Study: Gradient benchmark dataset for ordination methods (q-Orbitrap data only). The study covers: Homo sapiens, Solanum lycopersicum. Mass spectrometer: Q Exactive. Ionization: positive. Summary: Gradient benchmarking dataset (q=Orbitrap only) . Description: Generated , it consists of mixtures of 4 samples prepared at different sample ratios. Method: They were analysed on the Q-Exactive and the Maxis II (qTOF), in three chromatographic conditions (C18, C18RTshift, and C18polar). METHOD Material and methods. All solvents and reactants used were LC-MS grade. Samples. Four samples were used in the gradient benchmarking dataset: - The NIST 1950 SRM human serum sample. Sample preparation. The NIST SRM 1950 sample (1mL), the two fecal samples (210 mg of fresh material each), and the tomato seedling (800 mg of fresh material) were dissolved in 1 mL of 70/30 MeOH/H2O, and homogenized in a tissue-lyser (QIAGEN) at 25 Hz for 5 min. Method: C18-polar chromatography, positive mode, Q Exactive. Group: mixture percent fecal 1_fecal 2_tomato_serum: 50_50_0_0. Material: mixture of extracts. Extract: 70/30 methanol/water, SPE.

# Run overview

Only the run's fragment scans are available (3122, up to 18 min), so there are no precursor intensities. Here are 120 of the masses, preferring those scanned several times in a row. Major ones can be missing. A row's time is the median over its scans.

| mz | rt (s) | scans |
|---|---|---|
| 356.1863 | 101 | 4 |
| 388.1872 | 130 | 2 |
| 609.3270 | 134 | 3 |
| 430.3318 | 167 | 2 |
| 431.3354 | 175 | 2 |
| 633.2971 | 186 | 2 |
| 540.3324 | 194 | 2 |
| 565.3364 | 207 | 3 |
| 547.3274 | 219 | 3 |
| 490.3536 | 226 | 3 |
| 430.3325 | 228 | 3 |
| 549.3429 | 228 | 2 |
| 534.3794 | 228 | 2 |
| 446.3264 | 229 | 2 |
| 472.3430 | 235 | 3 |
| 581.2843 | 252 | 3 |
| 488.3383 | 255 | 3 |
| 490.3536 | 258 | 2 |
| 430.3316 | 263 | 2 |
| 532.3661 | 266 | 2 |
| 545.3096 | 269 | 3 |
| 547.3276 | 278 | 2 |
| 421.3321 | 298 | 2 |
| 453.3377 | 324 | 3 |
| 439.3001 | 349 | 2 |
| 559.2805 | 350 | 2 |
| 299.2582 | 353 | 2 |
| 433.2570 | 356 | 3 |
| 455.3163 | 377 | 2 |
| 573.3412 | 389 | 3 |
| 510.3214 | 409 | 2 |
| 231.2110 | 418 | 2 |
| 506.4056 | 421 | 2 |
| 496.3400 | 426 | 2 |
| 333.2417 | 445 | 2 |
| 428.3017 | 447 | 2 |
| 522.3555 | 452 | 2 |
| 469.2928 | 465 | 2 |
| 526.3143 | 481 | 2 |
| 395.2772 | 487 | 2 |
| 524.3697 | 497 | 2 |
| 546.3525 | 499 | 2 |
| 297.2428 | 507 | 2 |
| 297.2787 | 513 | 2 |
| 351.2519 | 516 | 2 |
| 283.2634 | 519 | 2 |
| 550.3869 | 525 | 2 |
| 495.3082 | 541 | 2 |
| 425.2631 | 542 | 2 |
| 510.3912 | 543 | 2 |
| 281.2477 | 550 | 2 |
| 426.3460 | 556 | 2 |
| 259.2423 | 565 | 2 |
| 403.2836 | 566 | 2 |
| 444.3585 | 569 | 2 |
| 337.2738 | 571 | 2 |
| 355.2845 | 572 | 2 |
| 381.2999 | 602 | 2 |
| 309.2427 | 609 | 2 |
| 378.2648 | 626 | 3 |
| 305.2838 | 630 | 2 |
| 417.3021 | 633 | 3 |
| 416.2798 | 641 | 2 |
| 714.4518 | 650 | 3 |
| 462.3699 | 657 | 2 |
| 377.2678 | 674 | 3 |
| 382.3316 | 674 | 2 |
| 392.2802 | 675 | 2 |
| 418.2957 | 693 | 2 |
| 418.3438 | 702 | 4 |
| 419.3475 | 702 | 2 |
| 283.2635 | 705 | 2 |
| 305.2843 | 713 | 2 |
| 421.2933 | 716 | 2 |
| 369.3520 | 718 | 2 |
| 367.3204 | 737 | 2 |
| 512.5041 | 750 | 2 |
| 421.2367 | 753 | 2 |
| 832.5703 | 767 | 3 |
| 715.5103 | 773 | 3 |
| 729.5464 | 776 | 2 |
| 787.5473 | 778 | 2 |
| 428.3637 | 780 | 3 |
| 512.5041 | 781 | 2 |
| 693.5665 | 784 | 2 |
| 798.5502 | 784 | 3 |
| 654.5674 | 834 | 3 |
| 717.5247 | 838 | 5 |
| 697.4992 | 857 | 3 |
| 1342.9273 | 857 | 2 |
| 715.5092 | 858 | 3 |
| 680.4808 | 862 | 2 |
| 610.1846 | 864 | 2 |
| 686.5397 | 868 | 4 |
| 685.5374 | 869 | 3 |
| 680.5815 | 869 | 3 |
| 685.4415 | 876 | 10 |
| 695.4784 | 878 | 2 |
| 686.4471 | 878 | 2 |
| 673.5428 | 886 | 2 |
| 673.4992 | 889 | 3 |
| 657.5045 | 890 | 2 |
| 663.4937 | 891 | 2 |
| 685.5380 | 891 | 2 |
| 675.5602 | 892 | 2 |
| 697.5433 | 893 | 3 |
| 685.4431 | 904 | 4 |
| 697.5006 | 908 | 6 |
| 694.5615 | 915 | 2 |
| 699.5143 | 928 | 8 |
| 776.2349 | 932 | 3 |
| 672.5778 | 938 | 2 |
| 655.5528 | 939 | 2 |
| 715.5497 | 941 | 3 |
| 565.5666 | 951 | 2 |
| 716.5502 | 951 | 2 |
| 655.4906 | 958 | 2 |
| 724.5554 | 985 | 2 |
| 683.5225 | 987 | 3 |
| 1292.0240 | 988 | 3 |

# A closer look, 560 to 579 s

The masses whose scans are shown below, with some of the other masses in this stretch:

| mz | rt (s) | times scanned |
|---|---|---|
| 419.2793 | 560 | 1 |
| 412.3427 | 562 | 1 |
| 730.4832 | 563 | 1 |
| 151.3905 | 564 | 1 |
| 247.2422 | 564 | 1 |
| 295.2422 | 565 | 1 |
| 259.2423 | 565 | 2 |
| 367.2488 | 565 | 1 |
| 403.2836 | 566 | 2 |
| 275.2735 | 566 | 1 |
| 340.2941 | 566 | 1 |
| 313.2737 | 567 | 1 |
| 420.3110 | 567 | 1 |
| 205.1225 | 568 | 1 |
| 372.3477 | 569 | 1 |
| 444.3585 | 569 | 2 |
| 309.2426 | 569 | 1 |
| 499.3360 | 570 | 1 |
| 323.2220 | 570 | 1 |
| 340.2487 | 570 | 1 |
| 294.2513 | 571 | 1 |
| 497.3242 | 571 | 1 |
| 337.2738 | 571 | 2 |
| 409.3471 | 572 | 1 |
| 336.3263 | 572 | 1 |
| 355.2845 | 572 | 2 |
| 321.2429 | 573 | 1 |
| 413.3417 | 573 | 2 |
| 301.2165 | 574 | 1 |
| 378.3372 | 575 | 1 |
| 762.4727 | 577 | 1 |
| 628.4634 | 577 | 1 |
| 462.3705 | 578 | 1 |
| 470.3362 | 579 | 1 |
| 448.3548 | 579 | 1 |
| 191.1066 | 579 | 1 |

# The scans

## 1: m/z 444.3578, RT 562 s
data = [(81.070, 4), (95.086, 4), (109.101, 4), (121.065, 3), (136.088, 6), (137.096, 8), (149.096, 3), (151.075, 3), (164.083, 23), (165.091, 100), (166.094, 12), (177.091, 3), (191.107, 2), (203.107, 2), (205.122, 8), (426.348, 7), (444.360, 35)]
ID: Ranked ion formulas (unconfirmed): C27H46N3O2+, score 0.68. Top candidate: [M+H]+ of C27H45N3O2. If C27H46N3O2+: assigned product ions: 426.348 C27H44N3O+, 205.122 C13H17O2+, 165.091 C10H13O2+, 137.096 C9H13O+, 95.086 C7H11+. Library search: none.

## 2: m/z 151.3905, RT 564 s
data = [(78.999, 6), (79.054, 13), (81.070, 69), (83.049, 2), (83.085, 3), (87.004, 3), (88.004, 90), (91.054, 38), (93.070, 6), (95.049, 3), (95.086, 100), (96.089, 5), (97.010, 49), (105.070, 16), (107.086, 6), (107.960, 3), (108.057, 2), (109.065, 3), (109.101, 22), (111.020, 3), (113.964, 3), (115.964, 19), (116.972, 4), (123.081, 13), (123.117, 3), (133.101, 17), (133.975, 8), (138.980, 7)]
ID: Formula: undetermined. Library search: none.

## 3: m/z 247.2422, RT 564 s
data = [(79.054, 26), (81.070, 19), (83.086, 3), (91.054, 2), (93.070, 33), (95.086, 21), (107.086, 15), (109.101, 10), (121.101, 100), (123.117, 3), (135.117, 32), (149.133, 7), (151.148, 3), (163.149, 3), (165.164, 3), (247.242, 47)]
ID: Composition C18H31+; not identified further.
Fragment ions: 247.242: C18H31+ precursor; 149.133: C11H17+ loss of C7H14; 109.101: C8H13+; 107.086: C8H11+; 95.086: C7H11+; 93.070: C7H9+; 81.070: C6H9+; 79.054: C6H7+

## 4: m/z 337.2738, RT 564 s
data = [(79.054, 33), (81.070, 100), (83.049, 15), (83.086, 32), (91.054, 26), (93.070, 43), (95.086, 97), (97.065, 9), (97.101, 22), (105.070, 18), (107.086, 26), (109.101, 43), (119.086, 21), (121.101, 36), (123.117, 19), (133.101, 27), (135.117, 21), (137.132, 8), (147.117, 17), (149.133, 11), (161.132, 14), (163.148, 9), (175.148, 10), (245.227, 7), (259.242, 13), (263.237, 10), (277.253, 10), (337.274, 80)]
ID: Composition C21H37O3+; not identified further.
Fragment ions: 337.274: C21H37O3+ precursor; 277.253: C19H33O+ loss of C2H4O2; 263.237: C18H31O+ loss of C3H6O2; 259.242: C19H31+ loss of C2H6O3; 245.227: C18H29+ loss of C3H8O3; 175.148: C13H19+; 163.148: C12H19+; 161.132: C12H17+; 149.133: C11H17+; 147.117: C11H15+; 137.132: C10H17+; 133.101: C10H13+; 123.117: C9H15+; 119.086: C9H11+; 109.101: C8H13+; 107.086: C8H11+; 105.070: C8H9+; 97.101: C7H13+; 97.065: C6H9O+; 95.086: C7H11+; 93.070: C7H9+; 91.054: C7H7+; 83.086: C6H11+; 83.049: C5H7O+; 81.070: C6H9+; 79.054: C6H7+

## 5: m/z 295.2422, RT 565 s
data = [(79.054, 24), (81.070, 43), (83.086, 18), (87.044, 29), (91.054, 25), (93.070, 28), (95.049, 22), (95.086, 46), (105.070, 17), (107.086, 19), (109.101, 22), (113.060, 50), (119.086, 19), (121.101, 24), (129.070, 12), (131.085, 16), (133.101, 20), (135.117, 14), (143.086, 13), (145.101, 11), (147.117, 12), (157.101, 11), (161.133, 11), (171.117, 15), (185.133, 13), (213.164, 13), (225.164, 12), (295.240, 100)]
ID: Small ions: 171.117 C13H15+, 161.133 C12H17+, 157.101 C12H13+, 147.117 C11H15+, 145.101 C11H13+, 143.086 C11H11+, 133.101 C10H13+, 131.085 C10H11+, 129.070 C10H9+, 119.086 C9H11+, 109.101 C8H13+, 107.086 C8H11+, 105.070 C8H9+, 95.086 C7H11+, 95.049 C6H7O+, 93.070 C7H9+, 91.054 C7H7+, 87.044 C4H7O2+, 83.086 C6H11+, 81.070 C6H9+, 79.054 C6H7+. Formula: undetermined. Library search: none.

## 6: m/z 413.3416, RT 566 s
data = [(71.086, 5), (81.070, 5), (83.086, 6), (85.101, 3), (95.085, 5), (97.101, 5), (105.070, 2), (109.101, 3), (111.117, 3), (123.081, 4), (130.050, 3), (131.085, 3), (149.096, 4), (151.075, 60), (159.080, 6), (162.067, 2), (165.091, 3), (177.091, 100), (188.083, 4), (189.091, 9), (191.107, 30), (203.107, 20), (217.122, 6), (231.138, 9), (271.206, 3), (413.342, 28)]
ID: Composition C28H45O2+; not identified further. A better scan would help confirm this.
Fragment ions: 413.342: C28H45O2+ precursor; 231.138: C15H19O2+; 217.122: C14H17O2+; 203.107: C13H15O2+; 191.107: C12H15O2+; 189.091: C12H13O2+; 177.091: C11H13O2+; 159.080: C11H11O+; 151.075: C9H11O2+; 97.101: C7H13+; 95.085: C7H11+; 83.086: C6H11+; 81.070: C6H9+; 71.086: C5H11+

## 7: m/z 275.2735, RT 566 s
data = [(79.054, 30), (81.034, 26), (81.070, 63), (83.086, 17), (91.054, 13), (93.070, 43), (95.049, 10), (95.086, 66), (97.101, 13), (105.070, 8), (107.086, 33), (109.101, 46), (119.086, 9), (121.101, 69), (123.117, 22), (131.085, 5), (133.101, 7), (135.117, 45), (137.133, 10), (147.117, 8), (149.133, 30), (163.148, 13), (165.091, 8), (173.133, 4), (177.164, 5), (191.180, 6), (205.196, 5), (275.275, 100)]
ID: Composition C20H35+; not identified further.
Fragment ions: 275.275: C20H35+ precursor; 205.196: C15H25+ loss of C5H10; 191.180: C14H23+ loss of C6H12; 177.164: C13H21+ loss of C7H14; 163.148: C12H19+; 149.133: C11H17+; 147.117: C11H15+; 137.133: C10H17+; 133.101: C10H13+; 123.117: C9H15+; 119.086: C9H11+; 109.101: C8H13+; 107.086: C8H11+; 105.070: C8H9+; 97.101: C7H13+; 95.086: C7H11+; 93.070: C7H9+; 91.054: C7H7+; 83.086: C6H11+; 81.070: C6H9+; 79.054: C6H7+

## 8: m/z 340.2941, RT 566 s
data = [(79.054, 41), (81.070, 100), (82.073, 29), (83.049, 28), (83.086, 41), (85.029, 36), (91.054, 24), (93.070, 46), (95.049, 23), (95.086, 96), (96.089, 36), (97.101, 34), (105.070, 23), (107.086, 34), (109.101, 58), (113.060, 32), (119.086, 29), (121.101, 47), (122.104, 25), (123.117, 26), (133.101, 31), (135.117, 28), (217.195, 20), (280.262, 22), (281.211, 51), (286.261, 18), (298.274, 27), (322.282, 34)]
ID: Losses from the precursor: H2O to 322.282, 3 H2O to 286.261. Small ions: 133.101 C10H13+, 123.117 C9H15+, 119.086 C9H11+, 113.060 C6H9O2+, 109.101 C8H13+, 107.086 C8H11+, 105.070 C8H9+, 97.101 C7H13+, 95.086 C7H11+, 95.049 C6H7O+, 93.070 C7H9+, 91.054 C7H7+, 85.029 C4H5O2+, 83.086 C6H11+, 83.049 C5H7O+, 81.070 C6H9+, 79.054 C6H7+. Formula: undetermined. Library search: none.

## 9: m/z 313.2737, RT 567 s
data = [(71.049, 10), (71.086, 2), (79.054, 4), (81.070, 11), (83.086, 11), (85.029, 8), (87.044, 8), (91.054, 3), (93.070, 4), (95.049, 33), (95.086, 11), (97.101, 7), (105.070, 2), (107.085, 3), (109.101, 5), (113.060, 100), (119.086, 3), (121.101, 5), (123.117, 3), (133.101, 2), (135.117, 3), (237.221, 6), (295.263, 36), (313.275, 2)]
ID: Composition C19H37O3+; not identified further.
Fragment ions: 313.275: C19H37O3+ precursor; 295.263: C19H35O2+ loss of H2O; 237.221: C16H29O+ loss of C3H8O2; 113.060: C6H9O2+; 109.101: C8H13+; 97.101: C7H13+; 95.086: C7H11+; 95.049: C6H7O+; 93.070: C7H9+; 87.044: C4H7O2+; 85.029: C4H5O2+; 83.086: C6H11+; 81.070: C6H9+; 79.054: C6H7+; 71.049: C4H7O+

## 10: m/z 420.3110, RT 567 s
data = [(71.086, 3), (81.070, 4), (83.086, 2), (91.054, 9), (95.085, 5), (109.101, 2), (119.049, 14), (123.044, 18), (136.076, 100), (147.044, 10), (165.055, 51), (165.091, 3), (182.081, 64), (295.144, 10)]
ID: Tyr-C16:0, C25H41NO4, [M+H]+, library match (level 2). SMILES CCCCCCCCCCCCCCCC(=O)NC(Cc1ccc(O)cc1)C(=O)O Chain, branch and double-bond positions are not determined.
Fragment ions: 182.081: C9H12NO3+; 165.055: C9H9O3+; 147.044: C9H7O2+; 136.076: C8H10NO+; 123.044: C7H7O2+; 119.049: C8H7O+; 109.101: C8H13+; 95.085: C7H11+; 91.054: C7H7+; 83.086: C6H11+; 81.070: C6H9+; 71.086: C5H11+

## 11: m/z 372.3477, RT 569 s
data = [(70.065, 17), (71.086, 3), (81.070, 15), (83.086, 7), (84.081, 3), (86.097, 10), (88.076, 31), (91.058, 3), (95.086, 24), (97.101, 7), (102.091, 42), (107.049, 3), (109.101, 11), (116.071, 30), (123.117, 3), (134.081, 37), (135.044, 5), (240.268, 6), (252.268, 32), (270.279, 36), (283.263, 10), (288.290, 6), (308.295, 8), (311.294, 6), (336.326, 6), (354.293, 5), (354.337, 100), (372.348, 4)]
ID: Lipid Cer 22:0;O2 (C22H45NO3, [M+H]+); chains and positions are not fixed.
Fragment ions: 372.348: C22H46NO3+ precursor; 354.337: C22H44NO2+ loss of H2O; 336.326: C22H42NO+ loss of 2 H2O; 311.294: C20H39O2+ loss of C2H7NO; 308.295: C20H38NO+; 288.290: C17H38NO2+ loss of C5H8O; 283.263: C18H35O2+ loss of C4H11NO; 270.279: C17H36NO+; 252.268: C17H34N+; 240.268: C16H34N+; 134.081: C5H12NO3+; 116.071: C5H10NO2+; 109.101: C8H13+; 102.091: C5H12NO+; 97.101: C7H13+; 95.086: C7H11+; 88.076: C4H10NO+; 86.097: C5H12N+; 83.086: C6H11+; 81.070: C6H9+; 70.065: C4H8N+

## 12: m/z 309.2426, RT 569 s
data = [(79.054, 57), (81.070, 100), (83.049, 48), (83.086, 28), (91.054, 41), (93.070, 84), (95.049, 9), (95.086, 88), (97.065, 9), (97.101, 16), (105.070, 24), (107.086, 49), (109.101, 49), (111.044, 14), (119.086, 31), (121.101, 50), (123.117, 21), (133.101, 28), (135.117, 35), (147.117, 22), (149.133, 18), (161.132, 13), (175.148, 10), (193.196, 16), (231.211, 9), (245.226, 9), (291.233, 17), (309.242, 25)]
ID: Composition C19H33O3+; not identified further.
Fragment ions: 309.242: C19H33O3+ precursor; 245.226: C18H29+ loss of CH2O2 + H2O; 231.211: C17H27+ loss of C2H6O3; 193.196: C14H25+; 175.148: C13H19+; 161.132: C12H17+; 149.133: C11H17+; 147.117: C11H15+; 133.101: C10H13+; 123.117: C9H15+; 119.086: C9H11+; 111.044: C6H7O2+; 109.101: C8H13+; 107.086: C8H11+; 105.070: C8H9+; 97.101: C7H13+; 97.065: C6H9O+; 95.086: C7H11+; 95.049: C6H7O+; 93.070: C7H9+; 91.054: C7H7+; 83.086: C6H11+; 83.049: C5H7O+; 81.070: C6H9+; 79.054: C6H7+

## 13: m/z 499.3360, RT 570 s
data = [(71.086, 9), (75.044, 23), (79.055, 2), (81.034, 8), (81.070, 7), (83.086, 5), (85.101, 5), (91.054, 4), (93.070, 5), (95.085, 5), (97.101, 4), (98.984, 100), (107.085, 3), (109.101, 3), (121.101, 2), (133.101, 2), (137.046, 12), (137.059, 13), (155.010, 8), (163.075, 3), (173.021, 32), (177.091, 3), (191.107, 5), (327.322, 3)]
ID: Small ions: 137.046 C5H5N4O+, 95.085 C7H11+, 85.101 C6H13+, 81.070 C6H9+, 81.034 C5H5O+, 75.044 C3H7O2+, 71.086 C5H11+. Formula: undetermined. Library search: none.

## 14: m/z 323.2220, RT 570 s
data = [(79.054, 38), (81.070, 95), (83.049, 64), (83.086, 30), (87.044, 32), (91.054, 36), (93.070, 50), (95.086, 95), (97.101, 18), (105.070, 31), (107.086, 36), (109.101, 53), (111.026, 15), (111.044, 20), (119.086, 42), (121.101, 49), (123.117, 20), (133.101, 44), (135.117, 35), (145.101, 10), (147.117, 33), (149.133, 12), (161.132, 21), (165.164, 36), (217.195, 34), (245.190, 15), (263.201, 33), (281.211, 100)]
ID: Composition C19H31O4+; not identified further.
Fragment ions: 281.211: C17H29O3+ loss of C2H2O; 263.201: C17H27O2+ loss of C2H4O2; 245.190: C17H25O+ loss of C2H6O3; 217.195: C16H25+; 165.164: C12H21+; 161.132: C12H17+; 149.133: C11H17+; 147.117: C11H15+; 145.101: C11H13+; 133.101: C10H13+; 123.117: C9H15+; 119.086: C9H11+; 111.044: C6H7O2+; 109.101: C8H13+; 107.086: C8H11+; 105.070: C8H9+; 97.101: C7H13+; 95.086: C7H11+; 93.070: C7H9+; 91.054: C7H7+; 87.044: C4H7O2+; 83.086: C6H11+; 83.049: C5H7O+; 81.070: C6H9+; 79.054: C6H7+

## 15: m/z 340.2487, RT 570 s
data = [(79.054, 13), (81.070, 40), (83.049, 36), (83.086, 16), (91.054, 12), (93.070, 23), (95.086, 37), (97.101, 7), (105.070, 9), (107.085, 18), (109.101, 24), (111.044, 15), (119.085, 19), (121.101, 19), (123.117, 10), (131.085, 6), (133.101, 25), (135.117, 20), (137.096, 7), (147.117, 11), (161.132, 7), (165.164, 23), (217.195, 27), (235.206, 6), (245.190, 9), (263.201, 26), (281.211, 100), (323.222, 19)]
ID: C19H34NO4+; most likely C19H30O4 as [M+NH4]+. No structure assigned.
Fragment ions: 323.222: C19H31O4+ loss of NH3; 281.211: C17H29O3+ loss of C2H5NO; 263.201: C17H27O2+ loss of C2H7NO2; 245.190: C17H25O+; 235.206: C16H27O+; 217.195: C16H25+; 165.164: C12H21+; 161.132: C12H17+; 147.117: C11H15+; 137.096: C9H13O+; 133.101: C10H13+; 131.085: C10H11+; 123.117: C9H15+; 119.085: C9H11+; 111.044: C6H7O2+; 109.101: C8H13+; 107.085: C8H11+; 105.070: C8H9+; 97.101: C7H13+; 95.086: C7H11+; 93.070: C7H9+; 91.054: C7H7+; 83.086: C6H11+; 83.049: C5H7O+; 81.070: C6H9+; 79.054: C6H7+

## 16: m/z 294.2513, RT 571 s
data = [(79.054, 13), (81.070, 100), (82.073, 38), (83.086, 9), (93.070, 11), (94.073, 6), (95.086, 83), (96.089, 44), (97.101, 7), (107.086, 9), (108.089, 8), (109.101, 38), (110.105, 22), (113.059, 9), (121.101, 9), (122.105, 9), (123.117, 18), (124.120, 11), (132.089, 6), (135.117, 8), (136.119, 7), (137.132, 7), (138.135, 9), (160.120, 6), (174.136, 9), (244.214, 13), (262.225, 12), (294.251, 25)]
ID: C19H33O2+; most likely C19H32O2 as [M+H]+. No structure assigned. The selected precursor is its M+1 isotope peak.

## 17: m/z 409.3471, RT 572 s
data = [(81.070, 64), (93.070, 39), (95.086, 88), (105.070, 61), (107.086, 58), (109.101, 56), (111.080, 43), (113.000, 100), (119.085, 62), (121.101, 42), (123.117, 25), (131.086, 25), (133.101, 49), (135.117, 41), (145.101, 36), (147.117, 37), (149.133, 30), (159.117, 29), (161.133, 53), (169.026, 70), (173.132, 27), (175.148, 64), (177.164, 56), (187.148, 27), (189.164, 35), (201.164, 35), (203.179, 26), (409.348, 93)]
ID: Composition C29H45O+; not identified further. This ion alone may not settle the call.
Fragment ions: 409.348: C29H45O+ precursor; 203.179: C15H23+; 201.164: C15H21+; 189.164: C14H21+; 187.148: C14H19+; 177.164: C13H21+; 175.148: C13H19+; 173.132: C13H17+; 161.133: C12H17+; 159.117: C12H15+; 149.133: C11H17+; 147.117: C11H15+; 145.101: C11H13+; 133.101: C10H13+; 131.086: C10H11+; 123.117: C9H15+; 119.085: C9H11+; 111.080: C7H11O+; 109.101: C8H13+; 107.086: C8H11+; 105.070: C8H9+; 95.086: C7H11+; 93.070: C7H9+; 81.070: C6H9+

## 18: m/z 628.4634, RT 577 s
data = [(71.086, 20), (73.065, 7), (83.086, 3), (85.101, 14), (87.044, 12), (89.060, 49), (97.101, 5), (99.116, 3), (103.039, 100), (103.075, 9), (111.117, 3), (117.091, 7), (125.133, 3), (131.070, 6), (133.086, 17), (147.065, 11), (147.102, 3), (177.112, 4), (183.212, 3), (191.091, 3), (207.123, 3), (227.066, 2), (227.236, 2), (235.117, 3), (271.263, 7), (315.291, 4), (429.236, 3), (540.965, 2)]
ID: [M+NH4]+ of C31H62O11; a weak lead is CCCCCCCCCCCCCOCCOCCOCCOCCOCCOCCOCCOCCOCC(=O)O or something close to it. Likely class: Carboxylic acids and derivatives.
Fragment ions: 271.263: C17H35O2+; 177.112: C8H17O4+; 147.065: C6H11O4+; 133.086: C6H13O3+; 131.070: C6H11O3+; 117.091: C6H13O2+; 103.075: C5H11O2+; 103.039: C4H7O3+; 97.101: C7H13+; 89.060: C4H9O2+; 87.044: C4H7O2+; 85.101: C6H13+; 73.065: C4H9O+; 71.086: C5H11+
Ranked candidates for C31H62O11 [M+NH4]+: CCCCCCCCCCCCCOCCOCCOCCOCCOCCOCCOCCOCCOCC(=O)O (34%); none of these (66%)

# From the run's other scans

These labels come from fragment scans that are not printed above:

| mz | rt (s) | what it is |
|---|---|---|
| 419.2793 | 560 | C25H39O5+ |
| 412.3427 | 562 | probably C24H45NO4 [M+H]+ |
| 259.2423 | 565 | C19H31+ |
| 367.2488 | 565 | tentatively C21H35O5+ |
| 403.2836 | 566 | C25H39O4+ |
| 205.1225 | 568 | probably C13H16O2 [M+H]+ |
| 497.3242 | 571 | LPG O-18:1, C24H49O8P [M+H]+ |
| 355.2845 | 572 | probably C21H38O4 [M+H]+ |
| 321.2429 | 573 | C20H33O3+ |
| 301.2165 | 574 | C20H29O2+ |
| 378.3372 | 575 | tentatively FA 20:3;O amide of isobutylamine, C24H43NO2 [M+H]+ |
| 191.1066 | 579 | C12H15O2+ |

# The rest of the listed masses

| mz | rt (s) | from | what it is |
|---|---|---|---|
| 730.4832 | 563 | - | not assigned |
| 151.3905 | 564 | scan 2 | not assigned |
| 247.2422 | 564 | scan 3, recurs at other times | C18H31+ (perhaps background, or a peak's tail) |
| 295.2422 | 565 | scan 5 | not assigned |
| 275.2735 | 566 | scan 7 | C20H35+ |
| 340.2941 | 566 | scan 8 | not assigned |
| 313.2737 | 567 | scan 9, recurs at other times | C19H37O3+ (perhaps background, or a peak's tail) |
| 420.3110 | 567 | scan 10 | putatively Tyr-C16:0 or an isomer, C25H41NO4 [M+H]+ |
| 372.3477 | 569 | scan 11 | Cer 22:0;O2, C22H45NO3 [M+H]+ |
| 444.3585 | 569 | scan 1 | not assigned |
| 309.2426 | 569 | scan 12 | C19H33O3+ |
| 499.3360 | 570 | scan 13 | not assigned |
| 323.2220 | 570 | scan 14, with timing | probably [M+H]+ of the molecule that gives 340.2487 (C19H30O4) |
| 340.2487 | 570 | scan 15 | probably C19H30O4 [M+NH4]+ |
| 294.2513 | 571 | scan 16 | perhaps an isotope peak of C19H33O2+ |
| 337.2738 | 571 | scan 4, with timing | probably [M+H-H2O]+ of the molecule that gives 355.2845 (C21H38O4) |
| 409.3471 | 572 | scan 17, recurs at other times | probably C29H45O+ (perhaps background, or a peak's tail) |
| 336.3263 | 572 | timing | probably [M+H-2H2O]+ of the molecule that gives 372.3477 (Cer 22:0;O2) |
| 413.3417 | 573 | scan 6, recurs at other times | probably C28H45O2+ (perhaps background, or a peak's tail) |
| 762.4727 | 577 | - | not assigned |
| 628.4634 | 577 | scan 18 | tentatively CCCCCCCCCCCCCOCCOCCOCCOCCOCCOCCOCCOCCOCC(=O)O or an isomer, C31H62O11 [M+NH4]+, usually a lab contaminant |
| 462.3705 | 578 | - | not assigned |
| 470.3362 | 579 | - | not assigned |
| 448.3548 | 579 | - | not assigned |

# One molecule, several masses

- At 569 s, 2 masses probably come from one molecule, Cer 22:0;O2 (C22H45NO3): 372.3477 [M+H]+ and 336.3263 [M+H-2H2O]+.
- At 570 s, 2 masses probably come from one molecule, C19H30O4: 340.2487 [M+NH4]+ and 323.2220 [M+H]+.
- At 572 s, 2 masses probably come from one molecule, C21H38O4: 355.2845 [M+H]+ and 337.2738 [M+H-H2O]+.